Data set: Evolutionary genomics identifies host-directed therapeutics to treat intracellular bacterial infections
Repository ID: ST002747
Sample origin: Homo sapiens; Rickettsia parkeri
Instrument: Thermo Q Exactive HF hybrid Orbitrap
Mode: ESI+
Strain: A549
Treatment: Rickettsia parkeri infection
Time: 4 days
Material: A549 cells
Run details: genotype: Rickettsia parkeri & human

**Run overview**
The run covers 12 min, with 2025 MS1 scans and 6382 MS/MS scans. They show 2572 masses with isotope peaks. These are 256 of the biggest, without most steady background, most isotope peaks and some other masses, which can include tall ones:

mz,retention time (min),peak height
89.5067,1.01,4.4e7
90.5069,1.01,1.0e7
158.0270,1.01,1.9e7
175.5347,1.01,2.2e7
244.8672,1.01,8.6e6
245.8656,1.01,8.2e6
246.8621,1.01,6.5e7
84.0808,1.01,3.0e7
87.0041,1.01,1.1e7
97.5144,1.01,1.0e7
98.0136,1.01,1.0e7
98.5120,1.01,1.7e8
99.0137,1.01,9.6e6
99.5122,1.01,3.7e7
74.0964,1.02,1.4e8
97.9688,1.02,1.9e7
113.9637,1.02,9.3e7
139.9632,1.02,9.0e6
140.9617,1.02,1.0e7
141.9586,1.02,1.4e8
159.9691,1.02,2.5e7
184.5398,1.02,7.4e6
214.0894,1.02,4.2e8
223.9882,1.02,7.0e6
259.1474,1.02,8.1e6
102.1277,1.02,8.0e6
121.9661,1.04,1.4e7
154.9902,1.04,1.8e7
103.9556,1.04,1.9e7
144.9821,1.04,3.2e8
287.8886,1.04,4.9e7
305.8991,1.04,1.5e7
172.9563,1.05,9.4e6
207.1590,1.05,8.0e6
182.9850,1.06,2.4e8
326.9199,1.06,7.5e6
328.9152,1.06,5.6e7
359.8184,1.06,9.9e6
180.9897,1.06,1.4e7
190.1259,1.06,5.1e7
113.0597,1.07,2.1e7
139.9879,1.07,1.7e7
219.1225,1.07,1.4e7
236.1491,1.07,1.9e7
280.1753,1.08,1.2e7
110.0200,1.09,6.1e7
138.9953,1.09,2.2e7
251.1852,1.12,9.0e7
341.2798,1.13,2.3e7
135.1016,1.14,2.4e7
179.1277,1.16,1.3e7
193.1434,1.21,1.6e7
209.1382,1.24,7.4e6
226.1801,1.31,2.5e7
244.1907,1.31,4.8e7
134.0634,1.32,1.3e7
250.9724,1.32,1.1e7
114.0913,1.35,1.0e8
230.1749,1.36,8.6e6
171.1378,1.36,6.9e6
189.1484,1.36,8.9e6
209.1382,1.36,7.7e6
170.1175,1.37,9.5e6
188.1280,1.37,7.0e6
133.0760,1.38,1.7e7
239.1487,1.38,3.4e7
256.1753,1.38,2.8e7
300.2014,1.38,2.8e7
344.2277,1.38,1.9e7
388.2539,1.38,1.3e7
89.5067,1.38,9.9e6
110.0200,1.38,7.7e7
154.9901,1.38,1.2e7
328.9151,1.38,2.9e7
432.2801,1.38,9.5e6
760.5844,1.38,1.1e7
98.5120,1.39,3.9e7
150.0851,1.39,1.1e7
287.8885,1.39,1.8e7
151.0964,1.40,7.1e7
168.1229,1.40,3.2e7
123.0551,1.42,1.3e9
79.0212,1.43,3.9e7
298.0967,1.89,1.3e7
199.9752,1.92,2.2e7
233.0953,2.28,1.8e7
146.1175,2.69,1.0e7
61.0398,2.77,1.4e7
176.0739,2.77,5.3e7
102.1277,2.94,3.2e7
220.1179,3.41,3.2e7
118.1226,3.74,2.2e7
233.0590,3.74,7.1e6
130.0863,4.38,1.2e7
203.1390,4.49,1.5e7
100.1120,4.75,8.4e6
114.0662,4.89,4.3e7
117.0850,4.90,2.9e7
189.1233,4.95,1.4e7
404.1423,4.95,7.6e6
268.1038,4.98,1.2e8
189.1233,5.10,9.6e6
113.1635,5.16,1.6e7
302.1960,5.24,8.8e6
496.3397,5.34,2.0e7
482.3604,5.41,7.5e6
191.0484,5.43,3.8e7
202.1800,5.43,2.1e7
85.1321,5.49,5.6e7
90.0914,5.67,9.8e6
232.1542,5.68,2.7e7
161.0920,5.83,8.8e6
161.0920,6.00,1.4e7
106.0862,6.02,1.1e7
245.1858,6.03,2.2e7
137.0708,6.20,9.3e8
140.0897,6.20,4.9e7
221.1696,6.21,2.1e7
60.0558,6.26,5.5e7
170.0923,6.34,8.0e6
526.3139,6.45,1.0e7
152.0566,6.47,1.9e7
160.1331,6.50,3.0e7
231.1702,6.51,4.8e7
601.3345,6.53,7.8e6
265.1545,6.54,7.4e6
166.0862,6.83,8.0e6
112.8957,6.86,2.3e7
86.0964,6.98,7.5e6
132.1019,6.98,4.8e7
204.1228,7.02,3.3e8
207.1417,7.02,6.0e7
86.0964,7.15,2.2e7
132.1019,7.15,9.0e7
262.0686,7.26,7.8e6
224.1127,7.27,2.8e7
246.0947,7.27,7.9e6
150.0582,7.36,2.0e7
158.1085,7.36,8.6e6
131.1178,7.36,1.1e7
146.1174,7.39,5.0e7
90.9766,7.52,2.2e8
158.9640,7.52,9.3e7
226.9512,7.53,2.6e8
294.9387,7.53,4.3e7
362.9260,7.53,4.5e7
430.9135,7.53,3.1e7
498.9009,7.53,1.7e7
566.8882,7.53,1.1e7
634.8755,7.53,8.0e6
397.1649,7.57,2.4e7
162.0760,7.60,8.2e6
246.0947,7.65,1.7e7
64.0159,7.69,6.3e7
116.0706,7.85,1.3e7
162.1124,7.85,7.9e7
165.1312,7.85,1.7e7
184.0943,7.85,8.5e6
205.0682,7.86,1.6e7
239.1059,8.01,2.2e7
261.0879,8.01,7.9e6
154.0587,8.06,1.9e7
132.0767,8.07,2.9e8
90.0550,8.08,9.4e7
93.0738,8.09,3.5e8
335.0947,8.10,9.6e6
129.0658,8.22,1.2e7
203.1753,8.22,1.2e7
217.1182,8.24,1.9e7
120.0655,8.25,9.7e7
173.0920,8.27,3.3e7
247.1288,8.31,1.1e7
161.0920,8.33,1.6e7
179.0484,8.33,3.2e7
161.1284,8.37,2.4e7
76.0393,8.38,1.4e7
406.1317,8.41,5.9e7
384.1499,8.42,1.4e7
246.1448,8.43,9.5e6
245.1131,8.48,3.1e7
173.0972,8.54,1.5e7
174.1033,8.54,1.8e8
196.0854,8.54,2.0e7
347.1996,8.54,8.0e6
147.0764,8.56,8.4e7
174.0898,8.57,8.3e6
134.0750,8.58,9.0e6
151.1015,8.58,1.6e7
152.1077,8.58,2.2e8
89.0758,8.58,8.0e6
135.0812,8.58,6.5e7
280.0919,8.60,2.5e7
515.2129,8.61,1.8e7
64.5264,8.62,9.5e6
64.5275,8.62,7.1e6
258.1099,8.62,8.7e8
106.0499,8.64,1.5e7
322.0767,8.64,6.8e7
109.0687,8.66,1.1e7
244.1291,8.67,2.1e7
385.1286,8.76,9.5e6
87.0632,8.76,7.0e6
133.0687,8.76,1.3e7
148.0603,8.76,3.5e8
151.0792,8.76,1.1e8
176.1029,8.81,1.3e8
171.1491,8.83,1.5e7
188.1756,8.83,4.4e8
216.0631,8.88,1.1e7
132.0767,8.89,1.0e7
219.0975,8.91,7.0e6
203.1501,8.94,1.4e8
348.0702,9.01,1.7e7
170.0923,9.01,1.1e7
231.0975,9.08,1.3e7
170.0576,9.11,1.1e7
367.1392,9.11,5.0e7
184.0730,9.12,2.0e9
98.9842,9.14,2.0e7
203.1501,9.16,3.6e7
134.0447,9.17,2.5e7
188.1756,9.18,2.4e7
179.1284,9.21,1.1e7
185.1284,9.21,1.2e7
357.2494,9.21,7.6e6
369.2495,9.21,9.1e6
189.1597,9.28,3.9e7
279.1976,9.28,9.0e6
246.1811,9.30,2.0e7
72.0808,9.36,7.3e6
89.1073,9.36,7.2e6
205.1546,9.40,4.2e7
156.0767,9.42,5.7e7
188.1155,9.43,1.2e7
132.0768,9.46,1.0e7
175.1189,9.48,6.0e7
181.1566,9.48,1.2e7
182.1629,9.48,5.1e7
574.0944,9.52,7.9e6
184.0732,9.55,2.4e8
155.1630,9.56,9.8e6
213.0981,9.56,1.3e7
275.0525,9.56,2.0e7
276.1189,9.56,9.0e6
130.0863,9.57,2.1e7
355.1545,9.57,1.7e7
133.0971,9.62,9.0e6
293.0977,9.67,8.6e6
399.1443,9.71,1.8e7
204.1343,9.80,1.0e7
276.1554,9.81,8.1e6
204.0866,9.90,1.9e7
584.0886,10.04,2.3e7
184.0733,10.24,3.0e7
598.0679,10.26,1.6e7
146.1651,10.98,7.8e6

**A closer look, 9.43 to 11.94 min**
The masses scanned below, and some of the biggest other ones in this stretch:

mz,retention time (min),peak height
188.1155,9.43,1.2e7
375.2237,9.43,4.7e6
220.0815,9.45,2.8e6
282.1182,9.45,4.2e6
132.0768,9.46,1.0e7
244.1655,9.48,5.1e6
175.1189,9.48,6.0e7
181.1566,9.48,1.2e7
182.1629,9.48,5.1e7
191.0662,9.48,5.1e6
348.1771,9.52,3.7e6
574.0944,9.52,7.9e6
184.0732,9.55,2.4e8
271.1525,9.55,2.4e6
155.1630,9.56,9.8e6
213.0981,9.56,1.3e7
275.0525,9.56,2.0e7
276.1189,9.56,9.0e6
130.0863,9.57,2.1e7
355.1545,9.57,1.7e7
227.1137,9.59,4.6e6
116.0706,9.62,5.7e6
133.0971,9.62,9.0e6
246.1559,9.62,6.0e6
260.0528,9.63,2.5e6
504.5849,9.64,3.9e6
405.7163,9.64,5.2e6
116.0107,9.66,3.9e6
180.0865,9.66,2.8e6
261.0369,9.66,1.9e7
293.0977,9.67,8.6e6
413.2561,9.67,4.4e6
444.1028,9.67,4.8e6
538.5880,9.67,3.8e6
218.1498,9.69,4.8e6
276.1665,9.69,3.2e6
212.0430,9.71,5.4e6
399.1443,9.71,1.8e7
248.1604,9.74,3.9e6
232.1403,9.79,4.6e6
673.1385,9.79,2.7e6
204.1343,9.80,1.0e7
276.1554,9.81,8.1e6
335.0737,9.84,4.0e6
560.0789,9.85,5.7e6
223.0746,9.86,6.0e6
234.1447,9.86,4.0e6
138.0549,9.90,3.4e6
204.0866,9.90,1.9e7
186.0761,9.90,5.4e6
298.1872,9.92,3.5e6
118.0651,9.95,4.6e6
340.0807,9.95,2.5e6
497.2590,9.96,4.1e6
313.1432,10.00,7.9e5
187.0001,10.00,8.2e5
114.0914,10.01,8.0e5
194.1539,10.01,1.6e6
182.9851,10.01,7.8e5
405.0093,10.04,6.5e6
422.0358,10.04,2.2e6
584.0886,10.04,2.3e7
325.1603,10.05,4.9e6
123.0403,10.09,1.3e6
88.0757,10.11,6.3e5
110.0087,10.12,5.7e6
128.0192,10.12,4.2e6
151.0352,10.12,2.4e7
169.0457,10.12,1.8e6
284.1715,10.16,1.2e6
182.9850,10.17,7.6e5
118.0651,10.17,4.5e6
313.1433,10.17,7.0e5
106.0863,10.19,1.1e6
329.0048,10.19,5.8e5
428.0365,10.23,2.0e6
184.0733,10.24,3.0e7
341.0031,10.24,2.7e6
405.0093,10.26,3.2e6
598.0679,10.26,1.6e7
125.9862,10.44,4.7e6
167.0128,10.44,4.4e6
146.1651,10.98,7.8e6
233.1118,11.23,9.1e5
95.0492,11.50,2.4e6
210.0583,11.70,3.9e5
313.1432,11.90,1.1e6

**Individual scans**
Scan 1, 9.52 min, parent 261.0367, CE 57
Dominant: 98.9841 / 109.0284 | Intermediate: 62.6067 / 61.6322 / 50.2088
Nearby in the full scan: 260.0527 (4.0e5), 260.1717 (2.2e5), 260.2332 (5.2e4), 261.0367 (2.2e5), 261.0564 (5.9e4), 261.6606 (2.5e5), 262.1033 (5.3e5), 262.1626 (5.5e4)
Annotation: Ion formula C6H14O9P+; adduct and structure open.
Candidates for C6H13O9P [M+H]+, with the chance of each: fructose 1-phosphate, O=C(COP(=O)(O)O)C(O)C(O)C(O)CO (9%); Glucose 6-phosphate, O=P(O)(O)OCC1OC(O)C(O)C(O)C1O (6%); none of these (85%)
Annotated peaks: m/z 98.9841 H4O4P+; m/z 109.0284 C6H5O2+

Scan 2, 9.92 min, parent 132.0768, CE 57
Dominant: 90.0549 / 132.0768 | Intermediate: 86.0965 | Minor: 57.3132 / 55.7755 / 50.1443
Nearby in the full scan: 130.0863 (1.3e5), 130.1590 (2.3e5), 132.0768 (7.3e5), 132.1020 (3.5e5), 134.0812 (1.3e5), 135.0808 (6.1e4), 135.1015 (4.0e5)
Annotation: [M+H]+ of C4H9N3O2; a weak lead is Creatine, CN(CC(=O)O)C(=N)N or something close to it. Class: Carboxylic acids and derivatives.
Candidates for C4H9N3O2 [M+H]+, with the chance of each: Creatine, CN(CC(=O)O)C(=N)N (44%); none of these (56%)
Annotated peaks: m/z 90.0549 C3H8NO2+ loss of CH2N2; m/z 132.0768 C4H10N3O2+ (precursor)

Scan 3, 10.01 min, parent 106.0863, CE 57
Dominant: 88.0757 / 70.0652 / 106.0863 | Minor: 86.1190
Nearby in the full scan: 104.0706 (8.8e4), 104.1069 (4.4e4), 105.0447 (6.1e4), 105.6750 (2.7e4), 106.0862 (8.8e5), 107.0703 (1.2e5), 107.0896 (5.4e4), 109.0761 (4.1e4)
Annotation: C4H12NO2+; most likely C4H11NO2 as [M+H]+. No structure assigned.
Candidates for C4H11NO2 [M+H]+, with the chance of each: Diethanolamine, OCCNCCO (6%); 1-[hydroxy(methyl)amino]propan-2-ol, CC(O)CN(C)O (4%); 1-aminobutane-1,3-diol, CC(O)CC(N)O (3%); none of these (87%)
Annotated peaks: m/z 70.0652 C4H8N+ loss of 2 H2O; m/z 88.0757 C4H10NO+ loss of H2O; m/z 106.0863 C4H12NO2+ (precursor)

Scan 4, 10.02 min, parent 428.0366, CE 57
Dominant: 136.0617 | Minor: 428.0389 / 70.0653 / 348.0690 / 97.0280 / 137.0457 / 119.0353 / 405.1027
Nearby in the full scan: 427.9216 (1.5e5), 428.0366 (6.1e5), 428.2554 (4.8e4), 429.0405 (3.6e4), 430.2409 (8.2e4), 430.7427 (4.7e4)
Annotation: [M+H]+ of C10H15N5O10P2; best candidate, uncertain: Adenosine 5'-diphosphate, Nc1ncnc2c1ncn2C1OC(COP(=O)(O)OP(=O)(O)O)C(O)C1O. Class: Purine nucleotides.
Candidates for C10H15N5O10P2 [M+H]+, with the chance of each: Adenosine 5'-diphosphate, Nc1ncnc2c1ncn2C1OC(COP(=O)(O)OP(=O)(O)O)C(O)C1O (68%); Adenosine 3',5'-diphosphate, Nc1ncnc2c1ncn2C1OC(COP(=O)(O)O)C(OP(=O)(O)O)C1O (5%); none of these (27%)
Annotated peaks: m/z 70.0653 C4H8N+; m/z 97.0280 C5H5O2+; m/z 136.0617 C5H6N5+; m/z 428.0389 C10H16N5O10P2+ (precursor)

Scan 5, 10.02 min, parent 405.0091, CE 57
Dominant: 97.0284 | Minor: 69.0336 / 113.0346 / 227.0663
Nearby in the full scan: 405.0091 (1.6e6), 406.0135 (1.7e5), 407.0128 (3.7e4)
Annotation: [M+H]+, C9H14N2O12P2, O=c1ccn(C2OC(COP(=O)(O)OP(=O)(O)O)C(O)C2O)c(=O)[nH]1, Uridine 5'-diphosphate [level 2]. Compound class: Nucleosides, nucleotides, and analogues > Pyrimidine nucleotides.
Annotated peaks: m/z 69.0336 C4H5O+; m/z 97.0284 C5H5O2+; m/z 113.0346 C4H5N2O2+ (*n1ccc(=O)[nH]c1=O)

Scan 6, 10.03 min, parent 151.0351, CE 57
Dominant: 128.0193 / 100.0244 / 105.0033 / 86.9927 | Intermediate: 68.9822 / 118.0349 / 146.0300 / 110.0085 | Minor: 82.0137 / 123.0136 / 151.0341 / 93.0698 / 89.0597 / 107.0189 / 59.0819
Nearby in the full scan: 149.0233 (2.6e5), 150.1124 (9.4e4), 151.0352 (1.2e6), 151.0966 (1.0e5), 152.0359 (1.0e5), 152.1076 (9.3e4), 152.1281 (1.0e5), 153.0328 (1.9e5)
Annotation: Probably not a sample metabolite as such: magnesium adduct ion, MgC5H7N2O2+.

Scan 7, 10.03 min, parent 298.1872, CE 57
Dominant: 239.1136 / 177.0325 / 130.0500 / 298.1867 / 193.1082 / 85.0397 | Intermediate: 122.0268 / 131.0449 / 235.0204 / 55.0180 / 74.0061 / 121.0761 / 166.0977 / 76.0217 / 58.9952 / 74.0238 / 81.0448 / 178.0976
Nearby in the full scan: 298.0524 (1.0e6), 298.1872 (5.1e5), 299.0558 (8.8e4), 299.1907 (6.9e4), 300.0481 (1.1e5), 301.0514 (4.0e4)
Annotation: [M]+ of C13H24N5O3; best candidate, uncertain: Diphthamide, C[N+](C)(C)C(CCc1nc(CC(N)C(=O)O)c[nH]1)C(N)=O. A better scan would help confirm this. The spectrum may be mixed.
Candidates for C13H24N5O3 [M]+, with the chance of each: Diphthamide, C[N+](C)(C)C(CCc1nc(CC(N)C(=O)O)c[nH]1)C(N)=O (67%); none of these (33%)
Annotated peaks: m/z 55.0180 C3H3O+; m/z 74.0238 C2H4NO2+; m/z 81.0448 C4H5N2+; m/z 85.0397 C3H5N2O+; m/z 121.0761 C7H9N2+; m/z 130.0500 C5H8NO3+; m/z 131.0449 C4H7N2O3+; m/z 166.0977 C8H12N3O+; m/z 178.0976 C9H12N3O+; m/z 193.1082 C9H13N4O+; m/z 239.1136 C10H15N4O3+ loss of C3H9N; m/z 298.1867 C13H24N5O3+ (precursor)

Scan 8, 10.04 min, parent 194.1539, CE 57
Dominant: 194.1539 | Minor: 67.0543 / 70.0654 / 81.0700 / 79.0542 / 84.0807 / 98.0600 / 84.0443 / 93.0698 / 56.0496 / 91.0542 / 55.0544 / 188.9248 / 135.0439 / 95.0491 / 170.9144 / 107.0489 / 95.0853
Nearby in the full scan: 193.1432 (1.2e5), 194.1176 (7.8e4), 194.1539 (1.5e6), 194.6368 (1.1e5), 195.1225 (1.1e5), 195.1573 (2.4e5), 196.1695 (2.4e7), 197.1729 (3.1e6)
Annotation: C12H20NO+; most likely C12H19NO as [M+H]+. No structure assigned.
Candidates for C12H19NO [M+H]+, with the chance of each: 1-azatricyclo[7.3.1.05,13]tridecan-2-one, O=C1CCC2CCCC3CCCN1C32 (15%); 4-methyl-9-azatricyclo[7.3.0.03,5]dodecan-8-one, CC1C2CCC(=O)N3CCCC3CC12 (6%); C=CCC1CCCC(=O)N2CCCC12 (5%); none of these (74%)
Annotated peaks: m/z 55.0544 C4H7+; m/z 56.0496 C3H6N+; m/z 67.0543 C5H7+; m/z 70.0654 C4H8N+; m/z 79.0542 C6H7+; m/z 81.0700 C6H9+; m/z 84.0443 C4H6NO+; m/z 84.0807 C5H10N+; m/z 91.0542 C7H7+; m/z 93.0698 C7H9+; m/z 95.0491 C6H7O+ loss of C6H13N; m/z 95.0853 C7H11+ loss of C5H9NO; m/z 98.0600 C5H8NO+ loss of C7H12; m/z 107.0489 C7H7O+ loss of C5H13N; m/z 194.1539 C12H20NO+ (precursor)

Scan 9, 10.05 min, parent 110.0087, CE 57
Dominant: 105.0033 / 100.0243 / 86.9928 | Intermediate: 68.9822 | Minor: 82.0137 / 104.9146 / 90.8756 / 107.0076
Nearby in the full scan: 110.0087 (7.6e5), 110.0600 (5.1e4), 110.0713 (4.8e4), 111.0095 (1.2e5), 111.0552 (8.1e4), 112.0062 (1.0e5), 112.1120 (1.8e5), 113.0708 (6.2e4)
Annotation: Probably not a sample metabolite as such: magnesium adduct ion, MgC3H4NO2+.

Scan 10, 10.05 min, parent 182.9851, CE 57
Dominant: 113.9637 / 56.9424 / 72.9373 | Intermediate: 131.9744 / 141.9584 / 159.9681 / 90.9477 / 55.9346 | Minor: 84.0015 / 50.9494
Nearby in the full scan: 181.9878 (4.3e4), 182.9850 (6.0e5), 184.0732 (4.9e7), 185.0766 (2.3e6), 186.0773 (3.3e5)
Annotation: Likely inorganic or metal-containing ion.

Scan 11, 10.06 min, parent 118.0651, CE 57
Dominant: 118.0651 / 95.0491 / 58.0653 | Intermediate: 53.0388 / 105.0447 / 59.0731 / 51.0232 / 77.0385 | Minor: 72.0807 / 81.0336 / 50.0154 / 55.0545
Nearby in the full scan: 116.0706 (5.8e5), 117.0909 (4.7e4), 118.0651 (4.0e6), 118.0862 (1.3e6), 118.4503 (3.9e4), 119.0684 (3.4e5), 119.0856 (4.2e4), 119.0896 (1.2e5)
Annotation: Ion formula C8H8N+; adduct and structure open.

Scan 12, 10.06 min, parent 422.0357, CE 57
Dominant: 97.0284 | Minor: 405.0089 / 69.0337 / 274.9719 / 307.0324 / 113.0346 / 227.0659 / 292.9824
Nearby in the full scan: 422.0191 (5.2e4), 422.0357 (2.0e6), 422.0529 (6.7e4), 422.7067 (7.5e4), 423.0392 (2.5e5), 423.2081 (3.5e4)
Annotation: Elutes with scan 5, and the two masses fit one molecule, C9H14N2O12P2, as [M+H]+ there and [M+NH4]+ here. Level 2: Uridine 5'-diphosphate | C9H14N2O12P2 | [M+NH4]+ | O=c1ccn(C2OC(COP(=O)(O)OP(=O)(O)O)C(O)C2O)c(=O)[nH]1 Regioisomers cannot be ruled out by MS2. (Nucleosides, nucleotides, and analogues / Pyrimidine nucleotides).
Annotated peaks: m/z 97.0284 C5H5O2+; m/z 227.0659 C9H11N2O5+ (*CC1OC(n2ccc(=O)[nH]c2=O)C(O)C1O); m/z 274.9719 C5H9O9P2+; m/z 405.0089 C9H15N2O12P2+ loss of NH3

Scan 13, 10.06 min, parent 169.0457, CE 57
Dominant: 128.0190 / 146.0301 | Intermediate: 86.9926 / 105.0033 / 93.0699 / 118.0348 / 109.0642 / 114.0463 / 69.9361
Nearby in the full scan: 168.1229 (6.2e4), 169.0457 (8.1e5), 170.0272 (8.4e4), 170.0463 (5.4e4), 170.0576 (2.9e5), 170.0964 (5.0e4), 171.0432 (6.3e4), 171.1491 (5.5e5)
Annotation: Probably not a sample metabolite as such: magnesium adduct ion, MgC5H9N2O3+.

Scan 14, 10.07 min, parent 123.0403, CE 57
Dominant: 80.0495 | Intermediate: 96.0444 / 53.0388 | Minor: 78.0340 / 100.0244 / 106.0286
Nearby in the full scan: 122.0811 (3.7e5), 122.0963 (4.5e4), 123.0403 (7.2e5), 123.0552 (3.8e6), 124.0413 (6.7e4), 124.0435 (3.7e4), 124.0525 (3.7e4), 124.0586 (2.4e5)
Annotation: Low-mass fragments fit 53.0388 C4H5+. The spectrum may be mixed.

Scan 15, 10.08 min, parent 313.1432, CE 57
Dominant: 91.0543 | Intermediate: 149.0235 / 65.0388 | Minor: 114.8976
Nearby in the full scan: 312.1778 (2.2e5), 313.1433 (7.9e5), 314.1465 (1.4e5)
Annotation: Likely Benzyl butyl phthalate, CCCCOC(=O)c1ccccc1C(=O)OCc1ccccc1 or a close isomer (C19H20O4, [M+H]+). Class: Benzene and substituted derivatives.
Annotated peaks: m/z 65.0388 C5H5+; m/z 91.0543 C7H7+; m/z 149.0235 C8H5O3+

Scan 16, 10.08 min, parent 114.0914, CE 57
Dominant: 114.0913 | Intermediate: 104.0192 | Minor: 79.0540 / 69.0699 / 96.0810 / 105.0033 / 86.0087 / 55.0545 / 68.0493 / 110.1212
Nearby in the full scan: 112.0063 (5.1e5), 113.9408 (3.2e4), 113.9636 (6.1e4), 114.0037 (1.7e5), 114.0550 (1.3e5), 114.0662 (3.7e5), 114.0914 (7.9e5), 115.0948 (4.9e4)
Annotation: Ion formula C6H12NO+; adduct and structure open.

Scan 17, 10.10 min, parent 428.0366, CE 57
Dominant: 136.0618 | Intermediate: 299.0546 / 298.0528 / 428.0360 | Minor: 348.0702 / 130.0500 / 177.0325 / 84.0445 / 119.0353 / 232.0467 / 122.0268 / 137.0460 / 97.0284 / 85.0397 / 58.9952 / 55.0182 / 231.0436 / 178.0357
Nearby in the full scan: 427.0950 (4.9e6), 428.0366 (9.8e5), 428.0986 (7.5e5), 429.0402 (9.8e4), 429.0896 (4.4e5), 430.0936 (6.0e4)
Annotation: [M+H]+ of C10H15N5O10P2; best candidate, uncertain: Adenosine 5'-diphosphate, Nc1ncnc2c1ncn2C1OC(COP(=O)(O)OP(=O)(O)O)C(O)C1O. Class: Purine nucleotides.
Candidates for C10H15N5O10P2 [M+H]+, with the chance of each: Adenosine 5'-diphosphate, Nc1ncnc2c1ncn2C1OC(COP(=O)(O)OP(=O)(O)O)C(O)C1O (67%); Adenosine 3',5'-diphosphate, Nc1ncnc2c1ncn2C1OC(COP(=O)(O)O)C(OP(=O)(O)O)C1O (4%); none of these (29%)
Annotated peaks: m/z 84.0445 C4H6NO+; m/z 85.0397 C3H5N2O+; m/z 97.0284 C5H5O2+; m/z 119.0353 C5H3N4+; m/z 130.0500 C5H8NO3+; m/z 136.0618 C5H6N5+; m/z 137.0460 C5H5N4O+; m/z 232.0467 C9H6N5O3+; m/z 348.0702 C10H15N5O7P+ loss of HPO3; m/z 428.0360 C10H16N5O10P2+ (precursor)

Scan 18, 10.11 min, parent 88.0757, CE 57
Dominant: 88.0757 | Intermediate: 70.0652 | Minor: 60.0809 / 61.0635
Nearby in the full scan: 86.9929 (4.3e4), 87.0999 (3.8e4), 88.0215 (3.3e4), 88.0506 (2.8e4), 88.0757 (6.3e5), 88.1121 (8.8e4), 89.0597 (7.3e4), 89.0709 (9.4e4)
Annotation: C4H10NO+; most likely C4H9NO as [M+H]+. No structure assigned.
Candidates for C4H9NO [M+H]+, with the chance of each: 2-(1-Aziridinyl)ethanol, OCCN1CC1 (26%); (1-methylaziridin-2-yl)methanol, CN1CC1CO (4%); 2-aminobut-3-en-2-ol, C=CC(C)(N)O (4%); none of these (66%)
Annotated peaks: m/z 60.0809 C3H10N+ loss of CO; m/z 70.0652 C4H8N+ loss of H2O; m/z 88.0757 C4H10NO+ (precursor)

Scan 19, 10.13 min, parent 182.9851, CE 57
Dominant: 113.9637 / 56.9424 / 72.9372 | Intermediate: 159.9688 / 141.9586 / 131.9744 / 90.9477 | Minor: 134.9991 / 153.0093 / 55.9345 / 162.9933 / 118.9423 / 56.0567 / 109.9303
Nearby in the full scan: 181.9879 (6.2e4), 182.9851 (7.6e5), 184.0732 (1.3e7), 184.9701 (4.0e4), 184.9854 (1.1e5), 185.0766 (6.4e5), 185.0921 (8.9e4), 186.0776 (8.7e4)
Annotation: Likely inorganic or metal-containing ion.

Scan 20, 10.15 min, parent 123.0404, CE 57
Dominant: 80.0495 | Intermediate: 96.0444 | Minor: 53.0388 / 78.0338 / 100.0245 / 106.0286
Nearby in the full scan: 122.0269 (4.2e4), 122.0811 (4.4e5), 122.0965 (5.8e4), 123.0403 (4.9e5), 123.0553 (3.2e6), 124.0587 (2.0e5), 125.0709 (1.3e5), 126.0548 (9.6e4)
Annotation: Low-mass fragments fit 53.0388 C4H5+. The spectrum may be mixed.

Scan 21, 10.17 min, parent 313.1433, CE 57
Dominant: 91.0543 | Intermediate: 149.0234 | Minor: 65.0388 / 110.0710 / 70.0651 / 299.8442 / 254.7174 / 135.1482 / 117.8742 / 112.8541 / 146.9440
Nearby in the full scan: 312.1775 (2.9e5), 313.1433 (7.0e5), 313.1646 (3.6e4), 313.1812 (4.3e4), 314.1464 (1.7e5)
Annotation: Likely Benzyl butyl phthalate, CCCCOC(=O)c1ccccc1C(=O)OCc1ccccc1 or a close isomer (C19H20O4, [M+H]+). Class: Benzene and substituted derivatives.
Annotated peaks: m/z 65.0388 C5H5+; m/z 91.0543 C7H7+; m/z 149.0234 C8H5O3+

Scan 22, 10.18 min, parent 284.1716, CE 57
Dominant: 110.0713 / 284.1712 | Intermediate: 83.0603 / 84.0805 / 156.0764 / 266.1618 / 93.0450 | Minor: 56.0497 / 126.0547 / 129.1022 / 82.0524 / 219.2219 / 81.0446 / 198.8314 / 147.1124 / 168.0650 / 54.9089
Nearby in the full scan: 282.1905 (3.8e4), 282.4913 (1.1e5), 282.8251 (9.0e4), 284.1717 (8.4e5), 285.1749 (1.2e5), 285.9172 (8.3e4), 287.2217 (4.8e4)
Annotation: [M+H]+ of C12H21N5O3; a weak lead is Histidinyl-Lysine, NCCCCC(NC(=O)C(N)Cc1c[nH]cn1)C(=O)O or something close to it. Class: Carboxylic acids and derivatives.
Candidates for C12H21N5O3 [M+H]+, with the chance of each: Histidinyl-Lysine, NCCCCC(NC(=O)C(N)Cc1c[nH]cn1)C(=O)O (33%); lysylhistidine, NCCCCC(N)C(=O)NC(Cc1cnc[nH]1)C(=O)O (14%); none of these (53%)
Annotated peaks: m/z 56.0497 C3H6N+; m/z 83.0603 C4H7N2+; m/z 84.0805 C5H10N+; m/z 93.0450 C5H5N2+; m/z 110.0713 C5H8N3+; m/z 126.0547 C6H8NO2+; m/z 156.0764 C6H10N3O2+; m/z 266.1618 C12H20N5O2+ loss of H2O; m/z 284.1712 C12H22N5O3+ (precursor)

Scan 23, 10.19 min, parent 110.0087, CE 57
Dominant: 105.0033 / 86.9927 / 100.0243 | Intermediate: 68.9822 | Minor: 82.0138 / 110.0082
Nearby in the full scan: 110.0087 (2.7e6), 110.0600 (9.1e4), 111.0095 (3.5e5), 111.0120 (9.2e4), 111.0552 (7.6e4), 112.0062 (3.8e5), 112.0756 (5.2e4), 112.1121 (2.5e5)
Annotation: Probably not a sample metabolite as such: magnesium adduct ion, MgC3H4NO2+.

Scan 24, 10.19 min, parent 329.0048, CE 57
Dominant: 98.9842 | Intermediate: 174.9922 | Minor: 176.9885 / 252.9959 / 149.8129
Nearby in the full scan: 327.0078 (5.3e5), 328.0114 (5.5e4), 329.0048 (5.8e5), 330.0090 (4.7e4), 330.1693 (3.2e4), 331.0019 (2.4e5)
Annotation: Ion formula probably C9H19Cl3O4P+. The selected precursor is its M+2 isotope peak.

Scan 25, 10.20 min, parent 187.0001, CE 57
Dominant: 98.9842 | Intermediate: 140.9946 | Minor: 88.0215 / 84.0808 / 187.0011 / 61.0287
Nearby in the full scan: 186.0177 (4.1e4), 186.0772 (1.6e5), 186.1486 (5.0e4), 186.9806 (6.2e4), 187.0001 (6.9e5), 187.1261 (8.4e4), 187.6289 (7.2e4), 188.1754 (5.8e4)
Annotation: Likely 3-phosphoglyceric acid, O=C(O)C(O)COP(=O)(O)O (C3H7O7P, [M+H]+). Class: Organooxygen compounds.
Candidates for C3H7O7P [M+H]+, with the chance of each: 3-phosphoglyceric acid, O=C(O)C(O)COP(=O)(O)O (72%); 2-phosphoglyceric acid, O=C(O)C(CO)OP(=O)(O)O (7%); none of these (21%)
Annotated peaks: m/z 98.9842 H4O4P+ loss of C3H4O3; m/z 140.9946 C2H6O5P+ loss of CH2O2; m/z 187.0011 C3H8O7P+ (precursor)

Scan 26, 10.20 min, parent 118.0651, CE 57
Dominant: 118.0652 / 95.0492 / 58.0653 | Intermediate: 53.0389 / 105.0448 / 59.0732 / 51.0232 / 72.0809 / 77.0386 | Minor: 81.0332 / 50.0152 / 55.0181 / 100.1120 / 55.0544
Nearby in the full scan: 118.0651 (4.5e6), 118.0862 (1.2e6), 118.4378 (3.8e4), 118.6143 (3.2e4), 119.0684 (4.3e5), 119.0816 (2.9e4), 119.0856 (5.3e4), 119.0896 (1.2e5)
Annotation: Ion formula C8H8N+; adduct and structure open.

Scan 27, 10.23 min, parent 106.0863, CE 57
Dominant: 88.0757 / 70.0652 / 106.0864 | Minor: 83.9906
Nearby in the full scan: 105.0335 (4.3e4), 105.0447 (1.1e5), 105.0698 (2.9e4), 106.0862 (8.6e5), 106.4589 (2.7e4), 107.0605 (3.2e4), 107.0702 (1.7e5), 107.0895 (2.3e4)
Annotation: C4H12NO2+; most likely C4H11NO2 as [M+H]+. No structure assigned.
Candidates for C4H11NO2 [M+H]+, with the chance of each: Diethanolamine, OCCNCCO (6%); 1-[hydroxy(methyl)amino]propan-2-ol, CC(O)CN(C)O (6%); 1-aminobutane-1,3-diol, CC(O)CC(N)O (4%); none of these (84%)
Annotated peaks: m/z 70.0652 C4H8N+ loss of 2 H2O; m/z 88.0757 C4H10NO+ loss of H2O; m/z 106.0864 C4H12NO2+ (precursor)

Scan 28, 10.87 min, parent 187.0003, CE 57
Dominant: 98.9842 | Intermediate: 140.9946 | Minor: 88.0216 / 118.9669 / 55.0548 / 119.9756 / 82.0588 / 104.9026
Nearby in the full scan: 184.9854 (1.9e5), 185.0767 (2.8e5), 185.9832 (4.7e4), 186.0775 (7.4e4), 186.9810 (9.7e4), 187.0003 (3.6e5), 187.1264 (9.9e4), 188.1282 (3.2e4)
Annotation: Likely 3-phosphoglyceric acid, O=C(O)C(O)COP(=O)(O)O (C3H7O7P, [M+H]+). Class: Organooxygen compounds.
Candidates for C3H7O7P [M+H]+, with the chance of each: 3-phosphoglyceric acid, O=C(O)C(O)COP(=O)(O)O (71%); 2-phosphoglyceric acid, O=C(O)C(CO)OP(=O)(O)O (7%); none of these (22%)
Annotated peaks: m/z 98.9842 H4O4P+ loss of C3H4O3; m/z 140.9946 C2H6O5P+ loss of CH2O2

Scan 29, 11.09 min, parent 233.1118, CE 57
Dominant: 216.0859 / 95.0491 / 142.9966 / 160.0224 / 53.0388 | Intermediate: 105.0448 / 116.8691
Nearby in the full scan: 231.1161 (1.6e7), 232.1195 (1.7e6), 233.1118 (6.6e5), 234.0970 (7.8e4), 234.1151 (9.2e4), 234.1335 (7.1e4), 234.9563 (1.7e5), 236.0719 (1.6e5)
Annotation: Losses from the precursor: NH3 to 216.0859. Low-mass fragments fit 105.0448 C6H5N2+, 95.0491 C6H7O+, 53.0388 C4H5+.

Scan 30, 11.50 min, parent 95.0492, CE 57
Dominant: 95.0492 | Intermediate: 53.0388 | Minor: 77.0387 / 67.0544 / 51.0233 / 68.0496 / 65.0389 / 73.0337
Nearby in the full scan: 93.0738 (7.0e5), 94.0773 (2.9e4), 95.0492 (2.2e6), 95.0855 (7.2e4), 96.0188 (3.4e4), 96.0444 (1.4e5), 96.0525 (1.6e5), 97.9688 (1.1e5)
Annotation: Ion formula C6H7O+; adduct and structure open.
Annotated peaks: m/z 51.0233 C4H3+ loss of C2H4O; m/z 53.0388 C4H5+ loss of C2H2O; m/z 65.0389 C5H5+ loss of CH2O; m/z 67.0544 C5H7+ loss of CO; m/z 77.0387 C6H5+ loss of H2O; m/z 95.0492 C6H7O+ (precursor)

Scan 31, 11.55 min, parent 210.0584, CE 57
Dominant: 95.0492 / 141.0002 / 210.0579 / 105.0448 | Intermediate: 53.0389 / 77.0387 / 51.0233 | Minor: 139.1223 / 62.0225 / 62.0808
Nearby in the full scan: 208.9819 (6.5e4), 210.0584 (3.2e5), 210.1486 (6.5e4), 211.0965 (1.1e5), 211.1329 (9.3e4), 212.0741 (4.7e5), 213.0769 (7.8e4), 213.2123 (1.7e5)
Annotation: Ion formula C10H12NO2S+; adduct and structure open. Class: Benzene and substituted derivatives.
Annotated peaks: m/z 51.0233 C4H3+; m/z 53.0389 C4H5+; m/z 77.0387 C6H5+; m/z 95.0492 C6H7O+; m/z 141.0002 C6H5O2S+ loss of C4H7N; m/z 210.0579 C10H12NO2S+ (precursor)

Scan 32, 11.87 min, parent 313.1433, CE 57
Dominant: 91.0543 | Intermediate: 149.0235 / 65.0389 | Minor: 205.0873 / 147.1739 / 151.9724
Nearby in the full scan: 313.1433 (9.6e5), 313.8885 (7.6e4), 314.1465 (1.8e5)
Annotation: Ion formula C19H21O4+; adduct and structure open. Class: Benzene and substituted derivatives.
Annotated peaks: m/z 65.0389 C5H5+; m/z 91.0543 C7H7+; m/z 149.0235 C8H5O3+

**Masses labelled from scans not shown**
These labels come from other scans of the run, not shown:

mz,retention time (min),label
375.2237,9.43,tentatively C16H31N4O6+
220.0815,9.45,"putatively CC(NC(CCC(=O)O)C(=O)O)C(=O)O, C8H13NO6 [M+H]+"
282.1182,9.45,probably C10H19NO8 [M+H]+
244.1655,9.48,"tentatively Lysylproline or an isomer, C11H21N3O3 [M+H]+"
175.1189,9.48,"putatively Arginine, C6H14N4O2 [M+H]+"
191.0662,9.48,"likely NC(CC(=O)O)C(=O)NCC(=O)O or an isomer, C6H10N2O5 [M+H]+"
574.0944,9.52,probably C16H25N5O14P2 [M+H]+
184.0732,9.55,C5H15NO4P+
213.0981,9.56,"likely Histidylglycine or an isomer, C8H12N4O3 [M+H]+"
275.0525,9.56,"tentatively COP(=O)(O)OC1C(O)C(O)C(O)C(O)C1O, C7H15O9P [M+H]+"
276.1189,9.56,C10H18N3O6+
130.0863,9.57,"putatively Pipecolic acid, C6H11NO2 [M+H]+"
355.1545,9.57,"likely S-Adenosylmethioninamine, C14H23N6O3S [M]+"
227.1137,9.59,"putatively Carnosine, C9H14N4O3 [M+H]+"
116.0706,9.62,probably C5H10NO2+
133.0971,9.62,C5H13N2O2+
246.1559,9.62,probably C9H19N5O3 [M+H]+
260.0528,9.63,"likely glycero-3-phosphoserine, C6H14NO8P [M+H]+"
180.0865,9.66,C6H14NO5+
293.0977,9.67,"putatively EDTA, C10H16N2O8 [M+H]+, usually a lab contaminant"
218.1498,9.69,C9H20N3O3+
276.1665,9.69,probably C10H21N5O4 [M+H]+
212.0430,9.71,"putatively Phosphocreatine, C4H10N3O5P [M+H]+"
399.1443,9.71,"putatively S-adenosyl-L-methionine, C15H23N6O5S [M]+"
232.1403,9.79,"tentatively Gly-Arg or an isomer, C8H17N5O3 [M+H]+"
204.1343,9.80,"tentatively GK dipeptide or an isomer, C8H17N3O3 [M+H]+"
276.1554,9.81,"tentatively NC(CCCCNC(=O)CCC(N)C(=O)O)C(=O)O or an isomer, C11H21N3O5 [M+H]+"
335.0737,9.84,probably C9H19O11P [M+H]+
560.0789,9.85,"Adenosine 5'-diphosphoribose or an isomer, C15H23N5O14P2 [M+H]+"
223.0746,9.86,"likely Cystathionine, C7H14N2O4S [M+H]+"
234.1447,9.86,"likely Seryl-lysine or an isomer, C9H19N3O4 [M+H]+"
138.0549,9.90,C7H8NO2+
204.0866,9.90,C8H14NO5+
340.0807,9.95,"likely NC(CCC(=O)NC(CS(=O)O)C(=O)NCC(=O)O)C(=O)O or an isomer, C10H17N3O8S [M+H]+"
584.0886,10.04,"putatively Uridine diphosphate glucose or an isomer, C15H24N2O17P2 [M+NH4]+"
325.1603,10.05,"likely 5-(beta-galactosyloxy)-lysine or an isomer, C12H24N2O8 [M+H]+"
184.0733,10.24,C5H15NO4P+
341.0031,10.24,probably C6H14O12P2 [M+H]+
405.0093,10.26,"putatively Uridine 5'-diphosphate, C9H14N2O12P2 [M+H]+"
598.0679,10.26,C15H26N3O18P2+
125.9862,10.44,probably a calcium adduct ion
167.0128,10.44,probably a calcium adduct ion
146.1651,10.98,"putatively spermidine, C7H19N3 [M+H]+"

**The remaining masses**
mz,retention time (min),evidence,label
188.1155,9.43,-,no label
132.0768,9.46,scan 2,"tentatively Creatine or an isomer, C4H9N3O2 [M+H]+"
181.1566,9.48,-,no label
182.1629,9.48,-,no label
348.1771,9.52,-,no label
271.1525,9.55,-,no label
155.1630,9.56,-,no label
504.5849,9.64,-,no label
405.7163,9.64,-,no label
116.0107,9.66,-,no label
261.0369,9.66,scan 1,C6H14O9P+
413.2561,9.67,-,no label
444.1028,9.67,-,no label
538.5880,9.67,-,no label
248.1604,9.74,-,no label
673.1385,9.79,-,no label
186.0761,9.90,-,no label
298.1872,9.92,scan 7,"tentatively Diphthamide, C13H24N5O3 [M]+ (the spectrum may be mixed)"
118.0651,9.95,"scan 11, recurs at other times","probably C8H8N+ (perhaps background, or a peak's tail)"
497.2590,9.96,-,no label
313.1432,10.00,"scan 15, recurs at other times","likely Benzyl butyl phthalate or an isomer, C19H20O4 [M+H]+, usually a lab contaminant (perhaps background, or a peak's tail)"
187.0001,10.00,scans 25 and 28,"likely 3-phosphoglyceric acid, C3H7O7P [M+H]+"
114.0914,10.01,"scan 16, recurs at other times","probably C6H12NO+ (perhaps background, or a peak's tail)"
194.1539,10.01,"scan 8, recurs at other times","probably C12H19NO [M+H]+ (perhaps background, or a peak's tail)"
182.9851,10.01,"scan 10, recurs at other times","probably an inorganic or metal-containing ion (perhaps background, or a peak's tail)"
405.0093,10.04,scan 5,"putatively Uridine 5'-diphosphate, C9H14N2O12P2 [M+H]+"
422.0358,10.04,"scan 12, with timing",probably [M+NH4]+ of the molecule that gives 405.0093 (putatively Uridine 5'-diphosphate)
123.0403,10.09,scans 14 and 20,no label
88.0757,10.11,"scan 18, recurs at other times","probably C4H9NO [M+H]+ (perhaps background, or a peak's tail)"
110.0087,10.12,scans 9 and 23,probably a magnesium adduct ion
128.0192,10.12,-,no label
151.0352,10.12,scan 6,probably a magnesium adduct ion
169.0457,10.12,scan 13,probably a magnesium adduct ion
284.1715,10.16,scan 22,"tentatively Histidinyl-Lysine or an isomer, C12H21N5O3 [M+H]+"
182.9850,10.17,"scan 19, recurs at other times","probably an inorganic or metal-containing ion (perhaps background, or a peak's tail)"
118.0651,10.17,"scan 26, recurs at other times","probably C8H8N+ (perhaps background, or a peak's tail)"
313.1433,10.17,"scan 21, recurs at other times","likely Benzyl butyl phthalate or an isomer, C19H20O4 [M+H]+, usually a lab contaminant (perhaps background, or a peak's tail)"
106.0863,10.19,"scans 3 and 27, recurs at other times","probably C4H11NO2 [M+H]+ (perhaps background, or a peak's tail)"
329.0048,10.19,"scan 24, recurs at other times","perhaps an isotope peak of C9H19Cl3O4P+ (perhaps background, or a peak's tail)"
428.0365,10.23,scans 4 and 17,"tentatively Adenosine 5'-diphosphate, C10H15N5O10P2 [M+H]+"
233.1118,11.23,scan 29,no label
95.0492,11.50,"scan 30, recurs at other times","C6H7O+ (perhaps background, or a peak's tail)"
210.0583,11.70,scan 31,C10H12NO2S+
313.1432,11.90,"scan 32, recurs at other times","C19H21O4+ (perhaps background, or a peak's tail)"

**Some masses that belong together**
- At 10.04 min, 2 masses probably come from one molecule, putatively Uridine 5'-diphosphate (C9H14N2O12P2): 405.0093 [M+H]+ and 422.0358 [M+NH4]+.